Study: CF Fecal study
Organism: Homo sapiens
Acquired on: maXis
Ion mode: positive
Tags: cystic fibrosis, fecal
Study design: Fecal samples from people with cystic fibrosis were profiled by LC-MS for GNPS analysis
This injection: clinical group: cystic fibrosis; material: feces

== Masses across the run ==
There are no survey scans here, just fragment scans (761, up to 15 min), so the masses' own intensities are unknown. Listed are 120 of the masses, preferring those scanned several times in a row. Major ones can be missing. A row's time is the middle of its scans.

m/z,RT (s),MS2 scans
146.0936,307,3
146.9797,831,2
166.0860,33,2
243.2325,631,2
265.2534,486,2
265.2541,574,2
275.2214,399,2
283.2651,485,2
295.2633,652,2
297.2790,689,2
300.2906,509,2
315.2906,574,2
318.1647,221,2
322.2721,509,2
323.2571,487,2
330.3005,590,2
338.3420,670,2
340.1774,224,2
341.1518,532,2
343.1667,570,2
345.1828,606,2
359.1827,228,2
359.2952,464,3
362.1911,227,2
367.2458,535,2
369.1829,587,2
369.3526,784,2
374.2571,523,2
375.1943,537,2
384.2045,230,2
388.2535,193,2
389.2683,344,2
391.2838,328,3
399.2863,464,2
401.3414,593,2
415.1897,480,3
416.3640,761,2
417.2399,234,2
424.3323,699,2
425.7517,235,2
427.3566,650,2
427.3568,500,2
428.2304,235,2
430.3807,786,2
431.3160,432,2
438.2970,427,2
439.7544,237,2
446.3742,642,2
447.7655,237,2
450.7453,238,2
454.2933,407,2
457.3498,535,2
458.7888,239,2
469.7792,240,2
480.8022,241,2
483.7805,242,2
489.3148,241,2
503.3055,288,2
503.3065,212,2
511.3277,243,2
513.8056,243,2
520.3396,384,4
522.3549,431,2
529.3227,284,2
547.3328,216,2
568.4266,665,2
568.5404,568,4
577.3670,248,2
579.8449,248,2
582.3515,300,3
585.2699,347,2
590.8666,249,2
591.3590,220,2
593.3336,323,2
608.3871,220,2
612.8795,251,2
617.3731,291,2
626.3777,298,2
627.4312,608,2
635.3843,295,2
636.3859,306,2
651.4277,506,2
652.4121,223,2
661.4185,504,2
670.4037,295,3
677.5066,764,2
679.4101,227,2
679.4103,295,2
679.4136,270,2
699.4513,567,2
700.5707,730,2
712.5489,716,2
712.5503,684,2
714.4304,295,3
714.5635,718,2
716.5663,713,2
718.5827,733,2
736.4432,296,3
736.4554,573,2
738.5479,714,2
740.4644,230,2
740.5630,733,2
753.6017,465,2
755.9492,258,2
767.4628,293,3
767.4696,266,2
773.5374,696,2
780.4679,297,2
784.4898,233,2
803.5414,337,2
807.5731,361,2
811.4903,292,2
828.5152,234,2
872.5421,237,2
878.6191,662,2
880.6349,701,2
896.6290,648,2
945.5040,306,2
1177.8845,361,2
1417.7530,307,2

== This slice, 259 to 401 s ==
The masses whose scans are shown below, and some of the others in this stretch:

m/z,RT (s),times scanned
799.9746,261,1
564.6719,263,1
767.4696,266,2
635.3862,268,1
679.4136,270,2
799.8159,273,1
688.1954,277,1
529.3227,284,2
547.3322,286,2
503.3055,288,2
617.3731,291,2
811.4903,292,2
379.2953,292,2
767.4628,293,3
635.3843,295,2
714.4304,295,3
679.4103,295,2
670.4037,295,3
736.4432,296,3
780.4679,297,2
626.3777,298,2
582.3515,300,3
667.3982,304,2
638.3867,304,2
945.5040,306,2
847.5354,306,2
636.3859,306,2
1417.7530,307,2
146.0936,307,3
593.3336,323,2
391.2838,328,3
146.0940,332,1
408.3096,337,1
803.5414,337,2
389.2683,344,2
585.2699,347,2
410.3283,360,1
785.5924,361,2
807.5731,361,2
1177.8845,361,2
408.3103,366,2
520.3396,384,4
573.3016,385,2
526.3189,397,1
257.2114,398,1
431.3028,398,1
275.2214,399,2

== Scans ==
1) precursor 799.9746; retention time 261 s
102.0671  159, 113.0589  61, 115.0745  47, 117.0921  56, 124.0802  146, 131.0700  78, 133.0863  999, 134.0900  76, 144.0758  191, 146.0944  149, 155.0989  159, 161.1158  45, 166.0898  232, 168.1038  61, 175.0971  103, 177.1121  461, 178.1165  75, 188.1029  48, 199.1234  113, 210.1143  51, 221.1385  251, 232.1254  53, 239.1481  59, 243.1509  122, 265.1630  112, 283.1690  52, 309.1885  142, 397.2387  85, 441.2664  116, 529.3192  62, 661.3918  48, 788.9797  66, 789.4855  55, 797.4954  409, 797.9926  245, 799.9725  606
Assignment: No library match. No formula scored well. Low-mass fragments fit 144.0758 C5H10N3O2+, 117.0921 C6H13O2+.

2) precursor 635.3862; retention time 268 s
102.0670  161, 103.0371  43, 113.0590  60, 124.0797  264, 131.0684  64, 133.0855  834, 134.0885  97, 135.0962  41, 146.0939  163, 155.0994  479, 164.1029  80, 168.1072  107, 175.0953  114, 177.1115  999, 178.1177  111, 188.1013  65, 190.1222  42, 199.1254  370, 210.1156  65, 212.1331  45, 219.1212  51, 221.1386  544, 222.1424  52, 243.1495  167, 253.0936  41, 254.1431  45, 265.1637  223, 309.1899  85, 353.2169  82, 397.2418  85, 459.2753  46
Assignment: [M+H]+ of C28H58O15, probably HO-PEG14-OH, OCCOCCOCCOCCOCCOCCOCCOCCOCCOCCOCCOCCOCCOCCO. Likely class: Organooxygen compounds.
Chance of each structure for C28H58O15 [M+H]+: HO-PEG14-OH, OCCOCCOCCOCCOCCOCCOCCOCCOCCOCCOCCOCCOCCOCCO, p=0.74 | none of these, p=0.26
Peaks: 397.2418: C18H37O9+ from *CCOCCOCCOCCOCCOCCOCCOCCOCCO | 353.2169: C16H33O8+ from *CCOCCOCCOCCOCCOCCOCCOCCO | 309.1899: C14H29O7+ from *CCOCCOCCOCCOCCOCCOCCO | 265.1637: C12H25O6+ from *CCOCCOCCOCCOCCOCCO | 253.0936: C9H17O8+ | 219.1212: C10H19O5+ | 175.0953: C8H15O4+ | 113.0590: C6H9O2+

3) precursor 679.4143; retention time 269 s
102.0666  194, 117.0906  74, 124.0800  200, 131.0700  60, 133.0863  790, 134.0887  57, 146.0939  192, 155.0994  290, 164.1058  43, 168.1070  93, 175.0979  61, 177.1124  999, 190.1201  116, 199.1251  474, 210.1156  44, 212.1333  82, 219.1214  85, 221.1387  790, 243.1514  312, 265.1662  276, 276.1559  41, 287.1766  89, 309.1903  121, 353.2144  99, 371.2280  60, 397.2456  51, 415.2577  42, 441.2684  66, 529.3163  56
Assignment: Tentatively HO-PEG15-OH, OCCOCCOCCOCCOCCOCCOCCOCCOCCOCCOCCOCCOCCOCCOCCO (C30H62O16, [M+H]+). Likely class: Organooxygen compounds.
Chance of each structure for C30H62O16 [M+H]+: HO-PEG15-OH, OCCOCCOCCOCCOCCOCCOCCOCCOCCOCCOCCOCCOCCOCCOCCO, p=0.59 | none of these, p=0.41
Peaks: 441.2684: C20H41O10+ | 397.2456: C18H37O9+ | 371.2280: C16H35O9+ | 353.2144: C16H33O8+ | 309.1903: C14H29O7+ | 265.1662: C12H25O6+ | 219.1214: C10H19O5+ | 131.0700: C6H11O3+ | 117.0906: C6H13O2+

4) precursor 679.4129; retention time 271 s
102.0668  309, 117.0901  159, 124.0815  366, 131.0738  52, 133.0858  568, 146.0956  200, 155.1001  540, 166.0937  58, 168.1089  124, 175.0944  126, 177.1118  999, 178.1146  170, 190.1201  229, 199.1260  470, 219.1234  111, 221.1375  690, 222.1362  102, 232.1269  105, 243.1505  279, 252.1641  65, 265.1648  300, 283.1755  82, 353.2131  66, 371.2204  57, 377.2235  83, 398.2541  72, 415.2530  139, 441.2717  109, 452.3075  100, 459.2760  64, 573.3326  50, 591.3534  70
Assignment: Tentatively HO-PEG15-OH, OCCOCCOCCOCCOCCOCCOCCOCCOCCOCCOCCOCCOCCOCCOCCO (C30H62O16, [M+H]+). Likely class: Organooxygen compounds.
Chance of each structure for C30H62O16 [M+H]+: HO-PEG15-OH, OCCOCCOCCOCCOCCOCCOCCOCCOCCOCCOCCOCCOCCOCCOCCO, p=0.58 | none of these, p=0.42
Peaks: 591.3534: C26H55O14+ (C4H8O2 lost) | 459.2760: C20H43O11+ | 441.2717: C20H41O10+ | 415.2530: C18H39O10+ | 371.2204: C23H31O4+ | 353.2131: C23H29O3+ | 283.1755: C12H27O7+ | 265.1648: C12H25O6+ | 219.1234: C10H19O5+ | 117.0901: C6H13O2+

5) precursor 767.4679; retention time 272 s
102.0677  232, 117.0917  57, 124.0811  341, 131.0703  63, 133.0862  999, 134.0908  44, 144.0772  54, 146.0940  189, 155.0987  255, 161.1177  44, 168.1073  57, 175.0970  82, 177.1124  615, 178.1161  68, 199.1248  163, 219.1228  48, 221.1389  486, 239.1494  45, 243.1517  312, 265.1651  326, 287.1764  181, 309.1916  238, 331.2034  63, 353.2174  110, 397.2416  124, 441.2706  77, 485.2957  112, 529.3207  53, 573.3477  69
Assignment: Tentatively HO-PEG17-OH, OCCOCCOCCOCCOCCOCCOCCOCCOCCOCCOCCOCCOCCOCCOCCOCCOCCO (C34H70O18, [M+H]+). Likely class: Organooxygen compounds.
Chance of each structure for C34H70O18 [M+H]+: HO-PEG17-OH, OCCOCCOCCOCCOCCOCCOCCOCCOCCOCCOCCOCCOCCOCCOCCOCCOCCO, p=0.68 | none of these, p=0.32
Peaks: 573.3477: C26H53O13+ | 529.3207: C24H49O12+ | 485.2957: C22H45O11+ | 441.2706: C20H41O10+ | 397.2416: C18H37O9+ | 353.2174: C16H33O8+ | 331.2034: C24H27O+ | 309.1916: C14H29O7+ | 265.1651: C12H25O6+ | 239.1494: C10H23O6+ | 219.1228: C10H19O5+ | 175.0970: C8H15O4+ | 161.1177: C8H17O3+ | 131.0703: C6H11O3+ | 117.0917: C6H13O2+

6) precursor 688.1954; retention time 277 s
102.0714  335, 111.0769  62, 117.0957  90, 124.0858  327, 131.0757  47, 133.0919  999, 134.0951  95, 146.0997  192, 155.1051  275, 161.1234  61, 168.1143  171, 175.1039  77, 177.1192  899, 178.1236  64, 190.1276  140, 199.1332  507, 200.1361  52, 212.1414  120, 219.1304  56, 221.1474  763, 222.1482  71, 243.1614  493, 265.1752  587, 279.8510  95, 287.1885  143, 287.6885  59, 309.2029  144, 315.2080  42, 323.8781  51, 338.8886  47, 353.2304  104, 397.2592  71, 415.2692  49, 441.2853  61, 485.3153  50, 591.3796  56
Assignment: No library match. Ranked ion formulas (unconfirmed): C33H33F3N3O8S+, score 0.29.

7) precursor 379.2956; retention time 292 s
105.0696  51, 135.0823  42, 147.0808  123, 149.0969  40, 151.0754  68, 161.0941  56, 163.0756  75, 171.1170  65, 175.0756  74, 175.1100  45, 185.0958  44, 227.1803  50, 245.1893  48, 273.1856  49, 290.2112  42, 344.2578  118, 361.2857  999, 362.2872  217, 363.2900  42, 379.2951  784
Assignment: Tentative composition C22H39N2O3+.
Peaks: 379.2951: C22H39N2O3+ (precursor) | 361.2857: C22H37N2O2+ (H2O lost) | 344.2578: C22H34NO2+ (H2O + NH3 lost) | 290.2112: C18H28NO2+ (C4H11NO lost) | 245.1893: C17H25O+ | 185.0958: C13H13O+ | 175.0756: C11H11O2+ | 171.1170: C13H15+ | 163.0756: C10H11O2+ | 151.0754: C9H11O2+ | 149.0969: C10H13O+ | 147.0808: C10H11O+ | 105.0696: C8H9+

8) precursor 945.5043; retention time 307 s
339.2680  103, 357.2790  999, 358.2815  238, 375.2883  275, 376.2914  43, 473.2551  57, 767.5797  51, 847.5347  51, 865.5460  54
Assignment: The ion is C48H81O14S2+. Likely class: Steroids and steroid derivatives.
Chance of each structure for C24H40O7S [2M+H]+: Ursodeoxycholic acid 3-sulfate, CC(CCC(=O)O)C1CCC2C3C(O)CC4CC(OS(=O)(=O)O)CCC4(C)C3CCC12C, p=0.13 | CC(CCC(=O)O)C1CCC2C3CCC4CC(OS(=O)(=O)O)CCC4(C)C3CC(O)C12C, p=0.12 | deoxycholic acid 12-sulfate, CC(CCC(=O)O)C1CCC2C3CCC4CC(O)CCC4(C)C3CC(OS(=O)(=O)O)C12C, p=0.06 | Chenodeoxycholic acid sulfate, CC(CCC(=O)O)C1CCC2C3C(OS(=O)(=O)O)CC4CC(O)CCC4(C)C3CCC12C, p=0.04 | none of these, p=0.65
Peaks: 865.5460: C48H81O11S+ (SO3 lost) | 847.5347: C48H79O10S+ (H2O4S lost) | 375.2883: C24H39O3+ | 339.2680: C24H35O+

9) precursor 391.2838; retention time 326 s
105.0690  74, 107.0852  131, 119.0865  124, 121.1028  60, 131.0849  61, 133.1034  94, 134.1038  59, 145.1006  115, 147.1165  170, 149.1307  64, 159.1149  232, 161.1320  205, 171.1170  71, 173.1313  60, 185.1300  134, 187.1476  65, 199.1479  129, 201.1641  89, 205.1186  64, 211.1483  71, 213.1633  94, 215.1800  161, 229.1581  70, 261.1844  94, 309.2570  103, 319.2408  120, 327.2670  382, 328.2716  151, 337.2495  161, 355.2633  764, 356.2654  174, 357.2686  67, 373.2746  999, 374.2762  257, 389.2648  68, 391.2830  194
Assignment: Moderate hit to 12-Ketolithocholic acid, C1(C(C)CCC(=O)O)CCC2C3CCC4CC(O)CCC4(C)C3CC(=O)C12C; C24H38O4 as [M+H]+. The formula is firmer than the structure. Belongs to Steroids and steroid derivatives.
Peaks: 391.2830: C24H39O4+ (precursor) | 373.2746: C24H37O3+ (H2O lost) | 355.2633: C24H35O2+ (2 H2O lost) | 337.2495: C24H33O+ (3 H2O lost) | 327.2670: C23H35O+ (CH2O2 + H2O lost) | 319.2408: C24H31+ | 309.2570: C23H33+ | 261.1844: C17H25O2+ | 229.1581: C16H21O+ | 215.1800: C16H23+ | 213.1633: C16H21+ | 211.1483: C16H19+ | 201.1641: C15H21+ | 199.1479: C15H19+ | 187.1476: C14H19+ | 173.1313: C13H17+ | 171.1170: C13H15+ | 161.1320: C12H17+ | 147.1165: C11H15+ | 145.1006: C11H13+ | 131.0849: C10H11+ | 119.0865: C9H11+ | 107.0852: C8H11+ | 105.0690: C8H9+

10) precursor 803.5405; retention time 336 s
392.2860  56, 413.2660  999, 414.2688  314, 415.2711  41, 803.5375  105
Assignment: The ion is C48H76NaO8+. Likely class: Steroids and steroid derivatives.

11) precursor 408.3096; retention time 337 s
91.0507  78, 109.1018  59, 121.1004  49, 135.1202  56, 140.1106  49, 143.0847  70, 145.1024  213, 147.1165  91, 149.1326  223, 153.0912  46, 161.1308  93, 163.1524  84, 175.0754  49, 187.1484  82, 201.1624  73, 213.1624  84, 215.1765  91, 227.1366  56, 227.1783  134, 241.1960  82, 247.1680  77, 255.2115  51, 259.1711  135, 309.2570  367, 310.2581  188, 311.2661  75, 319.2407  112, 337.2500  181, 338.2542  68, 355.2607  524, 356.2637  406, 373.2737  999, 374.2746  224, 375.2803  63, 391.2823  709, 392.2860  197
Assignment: [M+NH4]+ of C24H38O4; probably 12-Ketolithocholic acid, CC(CCC(=O)O)C1CCC2C3CCC4CC(O)CCC4(C)C3CC(=O)C12C or a near isomer. Likely class: Steroids and steroid derivatives.
Chance of each structure for C24H38O4 [M+NH4]+: 12-Ketolithocholic acid, CC(CCC(=O)O)C1CCC2C3CCC4CC(O)CCC4(C)C3CC(=O)C12C, p=0.47 | 3a,7k-chenodeoxy-cholic-acid, CC(CCC(=O)O)C1CCC2C3C(=O)CC4CC(O)CCC4(C)C3CCC12C, p=0.07 | 3beta-Hydroxy-11-oxo-5beta-cholan-24-oic Acid, CC(CCC(=O)O)C1CCC2C3CCC4CC(O)CCC4(C)C3C(=O)CC12C, p=0.04 | CC(CCC(=O)O)C1CCC2C3CCC4CCCCC4(C)C3C(=O)C(O)C12C, p=0.03 | none of these, p=0.39
Peaks: 391.2823: C24H39O4+ (NH3 lost) | 373.2737: C24H37O3+ (H2O + NH3 lost) | 355.2607: C24H35O2+ (2 H2O + NH3 lost) | 337.2500: C24H33O+ | 319.2407: C24H31+ | 309.2570: C23H33+ | 247.1680: C16H23O2+ | 213.1624: C16H21+ | 201.1624: C15H21+ | 187.1484: C14H19+ | 175.0754: C11H11O2+ | 153.0912: C9H13O2+ | 149.1326: C11H17+ | 147.1165: C11H15+ | 145.1024: C11H13+ | 143.0847: C11H11+ | 121.1004: C9H13+ | 109.1018: C8H13+

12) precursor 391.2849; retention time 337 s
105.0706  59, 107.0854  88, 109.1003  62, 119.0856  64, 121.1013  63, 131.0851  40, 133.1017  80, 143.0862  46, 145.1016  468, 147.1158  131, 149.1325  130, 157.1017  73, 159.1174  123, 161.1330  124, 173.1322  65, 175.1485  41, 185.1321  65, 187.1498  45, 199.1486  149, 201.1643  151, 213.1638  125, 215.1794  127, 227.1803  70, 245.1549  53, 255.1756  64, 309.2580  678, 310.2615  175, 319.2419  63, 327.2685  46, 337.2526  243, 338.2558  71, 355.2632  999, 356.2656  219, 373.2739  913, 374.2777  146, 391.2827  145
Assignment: 12-Ketolithocholic acid, C24H38O4, [M+H]+, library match (level 2). SMILES CC(CCC(=O)O)C1CCC2C3CCC4CC(O)CCC4(C)C3CC(=O)C12C. Compound class: Steroids and steroid derivatives.
Peaks: 391.2827: C24H39O4+ (precursor) | 373.2739: C24H37O3+ (H2O lost) | 355.2632: C24H35O2+ (2 H2O lost) | 337.2526: C24H33O+ (3 H2O lost) | 327.2685: C23H35O+ (CH2O2 + H2O lost) | 319.2419: C24H31+ | 309.2580: C23H33+ | 245.1549: C16H21O2+ | 227.1803: C17H23+ | 215.1794: C16H23+ | 213.1638: C16H21+ | 201.1643: C15H21+ | 199.1486: C15H19+ | 185.1321: C14H17+ | 175.1485: C13H19+ | 173.1322: C13H17+ | 161.1330: C12H17+ | 159.1174: C12H15+ | 157.1017: C12H13+ | 149.1325: C11H17+ | 147.1158: C11H15+ | 145.1016: C11H13+ | 131.0851: C10H11+ | 121.1013: C9H13+ | 119.0856: C9H11+ | 109.1003: C8H13+ | 107.0854: C8H11+ | 105.0706: C8H9+

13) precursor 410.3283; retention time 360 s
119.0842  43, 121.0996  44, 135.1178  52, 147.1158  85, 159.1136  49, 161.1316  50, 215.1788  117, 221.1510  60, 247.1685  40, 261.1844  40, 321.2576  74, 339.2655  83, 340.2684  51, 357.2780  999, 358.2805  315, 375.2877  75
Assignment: C24H40O4, seen as [M+NH4]+. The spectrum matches Deoxycholic acid, CC(CCC(=O)O)C1CCC2C3CCC4CC(O)CCC4(C)C3CC(O)C12C (MSI level 2). The spectrum does not separate it from ChenoDeoxyCholic acid (CC(CCC(=O)O)C1CCC2C3C(O)CC4CC(O)CCC4(C)C3CCC12C). Compound class: Steroids and steroid derivatives.
Peaks: 375.2877: C24H39O3+ (H2O + NH3 lost) | 357.2780: C24H37O2+ (2 H2O + NH3 lost) | 339.2655: C24H35O+ | 321.2576: C24H33+ | 215.1788: C16H23+ | 161.1316: C12H17+ | 147.1158: C11H15+ | 135.1178: C10H15+ | 119.0842: C9H11+

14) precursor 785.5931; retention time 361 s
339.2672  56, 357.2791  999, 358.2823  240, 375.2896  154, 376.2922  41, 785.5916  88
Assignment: Appears at about the same time as scan 13, and the two masses fit one molecule, C24H40O4, as [M+NH4]+ there and [2M+H]+ here. That would make the ion C48H81O8+.
Peaks: 785.5916: C48H81O8+ (precursor) | 375.2896: C24H39O3+ | 357.2791: C24H37O2+ | 339.2672: C24H35O+

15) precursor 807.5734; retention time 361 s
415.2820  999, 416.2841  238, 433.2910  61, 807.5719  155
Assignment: Comes out with scan 13, and together they fit one molecule, C24H40O4, as [M+NH4]+ there and [2M+Na]+ here. The ion is then C48H80NaO8+.

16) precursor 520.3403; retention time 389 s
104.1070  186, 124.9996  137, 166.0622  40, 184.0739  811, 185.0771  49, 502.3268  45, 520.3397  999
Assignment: LPC 18:2, C26H50NO7P, [M+H]+; lysophosphatidylcholine by its class-specific fragments.
Peaks: 520.3397: C26H51NO7P+ (precursor) | 502.3268: C26H49NO6P+ (H2O lost) | 184.0739: C5H15NO4P+ | 166.0622: C5H13NO3P+ | 124.9996: C2H6O4P+ | 104.1070: C5H14NO+

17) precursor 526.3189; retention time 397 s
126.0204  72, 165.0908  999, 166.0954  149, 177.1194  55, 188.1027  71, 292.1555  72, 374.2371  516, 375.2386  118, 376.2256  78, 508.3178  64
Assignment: Ion C28H48NO6S+, likely [M+H]+ of C28H47NO6S; structure open. Likely class: Prenol lipids.
Chance of each structure for C28H47NO6S [M+H]+: Cc1c(C)c2c(c(C)c1O)CCC(C)(CCCC(C)CCCC(C)CCC(=O)NCCS(=O)(=O)O)O2 (in silico), p=0.17 | none of these, p=0.83
Peaks: 376.2256: C25H30NO2+ | 374.2371: C19H36NO4S+ | 165.0908: C10H13O2+

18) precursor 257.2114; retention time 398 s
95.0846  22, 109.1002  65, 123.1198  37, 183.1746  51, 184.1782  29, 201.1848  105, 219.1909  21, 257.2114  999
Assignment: Likely the lipid MG 12:0 (C15H30O4, [M+H-H2O]+).
Peaks: 257.2114: C15H29O3+ (precursor) | 201.1848: C12H25O2+ (C3H4O lost) | 183.1746: C12H23O+ (C3H6O2 lost) | 109.1002: C8H13+ | 95.0846: C7H11+

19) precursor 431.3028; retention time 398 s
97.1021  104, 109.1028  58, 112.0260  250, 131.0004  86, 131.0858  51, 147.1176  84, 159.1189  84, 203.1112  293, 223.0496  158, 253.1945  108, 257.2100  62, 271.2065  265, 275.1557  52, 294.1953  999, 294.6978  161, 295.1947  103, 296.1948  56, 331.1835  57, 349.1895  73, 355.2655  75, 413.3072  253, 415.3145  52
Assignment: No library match. No formula scored well. Low-mass fragments fit 147.1176 C11H15+, 131.0858 C10H11+, 97.1021 C7H13+.

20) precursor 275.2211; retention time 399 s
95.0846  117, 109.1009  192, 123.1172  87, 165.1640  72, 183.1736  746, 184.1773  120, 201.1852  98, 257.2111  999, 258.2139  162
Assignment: Elutes with scan 18, and together they fit one molecule, C15H30O4, as [M+H-H2O]+ there and [M+H]+ here. That would make the ion C15H31O4+.
Peaks: 257.2111: C15H29O3+ (H2O lost) | 201.1852: C12H25O2+ (C3H6O2 lost) | 183.1736: C12H23O+ (C3H8O3 lost) | 165.1640: C12H21+ | 123.1172: C9H15+ | 109.1009: C8H13+ | 95.0846: C7H11+

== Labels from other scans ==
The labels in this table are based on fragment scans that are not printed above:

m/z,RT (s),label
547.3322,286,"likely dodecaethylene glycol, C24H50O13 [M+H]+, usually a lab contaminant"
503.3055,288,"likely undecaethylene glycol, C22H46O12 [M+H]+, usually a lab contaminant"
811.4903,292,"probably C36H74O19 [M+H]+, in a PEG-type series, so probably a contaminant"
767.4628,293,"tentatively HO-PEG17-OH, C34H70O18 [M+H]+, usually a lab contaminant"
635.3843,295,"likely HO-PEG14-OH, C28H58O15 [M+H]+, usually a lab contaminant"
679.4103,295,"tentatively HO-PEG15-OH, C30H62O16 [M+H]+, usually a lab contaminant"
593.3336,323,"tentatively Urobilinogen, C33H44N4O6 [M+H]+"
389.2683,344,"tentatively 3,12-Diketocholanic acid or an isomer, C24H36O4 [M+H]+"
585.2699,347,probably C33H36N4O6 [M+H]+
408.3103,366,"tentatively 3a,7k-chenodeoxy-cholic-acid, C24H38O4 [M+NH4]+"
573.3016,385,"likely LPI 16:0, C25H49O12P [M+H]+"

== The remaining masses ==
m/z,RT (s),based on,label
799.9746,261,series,"likely a PEG-type polymer or detergent, one of a series 44.026 Da apart in neutral mass"
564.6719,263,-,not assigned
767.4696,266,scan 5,"tentatively HO-PEG17-OH, C34H70O18 [M+H]+, usually a lab contaminant"
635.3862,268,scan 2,"likely HO-PEG14-OH, C28H58O15 [M+H]+, usually a lab contaminant"
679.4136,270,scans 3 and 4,"tentatively HO-PEG15-OH, C30H62O16 [M+H]+, usually a lab contaminant"
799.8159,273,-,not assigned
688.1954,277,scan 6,not assigned
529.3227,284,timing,"probably [M+H-H2O]+ of the molecule that gives 547.3322 (likely dodecaethylene glycol), usually a lab contaminant"
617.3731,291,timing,"probably [M+H-H2O]+ of the molecule that gives 635.3843 (likely HO-PEG14-OH), usually a lab contaminant"
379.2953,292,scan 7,tentatively C22H39N2O3+
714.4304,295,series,"likely a PEG-type polymer or detergent, one of a series 44.026 Da apart in neutral mass"
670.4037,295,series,"likely a PEG-type polymer or detergent, one of a series 44.026 Da apart in neutral mass"
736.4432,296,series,"likely a PEG-type polymer or detergent, one of a series 44.026 Da apart in neutral mass"
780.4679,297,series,"likely a PEG-type polymer or detergent, one of a series 44.026 Da apart in neutral mass"
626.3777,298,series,"likely a PEG-type polymer or detergent, one of a series 44.026 Da apart in neutral mass"
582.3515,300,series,"likely a PEG-type polymer or detergent, one of a series 44.026 Da apart in neutral mass"
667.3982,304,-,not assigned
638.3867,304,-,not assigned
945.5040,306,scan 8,C48H81O14S2+
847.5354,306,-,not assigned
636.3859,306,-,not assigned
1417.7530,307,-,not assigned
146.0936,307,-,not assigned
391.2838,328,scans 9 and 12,"putatively 12-Ketolithocholic acid, C24H38O4 [M+H]+"
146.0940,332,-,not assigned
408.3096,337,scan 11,"likely 12-Ketolithocholic acid or an isomer, C24H38O4 [M+NH4]+"
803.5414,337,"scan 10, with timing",probably [2M+Na]+ of the molecule that gives 408.3096 (likely 12-Ketolithocholic acid or an isomer)
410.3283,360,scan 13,"putatively Deoxycholic acid or an isomer, C24H40O4 [M+NH4]+"
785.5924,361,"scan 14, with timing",probably [2M+H]+ of the molecule that gives 410.3283 (putatively Deoxycholic acid or an isomer)
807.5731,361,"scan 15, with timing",probably [2M+Na]+ of the molecule that gives 410.3283 (putatively Deoxycholic acid or an isomer)
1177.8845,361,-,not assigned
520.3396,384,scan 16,"LPC 18:2, C26H50NO7P [M+H]+"
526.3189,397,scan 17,probably C28H47NO6S [M+H]+
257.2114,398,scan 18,"likely MG 12:0, C15H30O4 [M+H-H2O]+"
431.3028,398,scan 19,not assigned
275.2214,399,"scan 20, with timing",probably [M+H]+ of the molecule that gives 257.2114 (likely MG 12:0)

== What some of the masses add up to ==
- At 286 s, 2 masses probably come from one molecule, likely dodecaethylene glycol (C24H50O13), usually a lab contaminant: 547.3322 [M+H]+ and 529.3227 [M+H-H2O]+.
- At 295 s, 2 masses probably come from one molecule, likely HO-PEG14-OH (C28H58O15), usually a lab contaminant: 635.3843 [M+H]+ and 617.3731 [M+H-H2O]+.
- At 337 s, 2 masses probably come from one molecule, likely 12-Ketolithocholic acid or an isomer (C24H38O4): 408.3096 [M+NH4]+ and 803.5414 [2M+Na]+.
- At 360 s, 3 masses probably come from one molecule, putatively Deoxycholic acid or an isomer (C24H40O4): 410.3283 [M+NH4]+, 785.5924 [2M+H]+ and 807.5731 [2M+Na]+.
- At 398 s, 2 masses probably come from one molecule, likely MG 12:0 (C15H30O4): 257.2114 [M+H-H2O]+ and 275.2214 [M+H]+.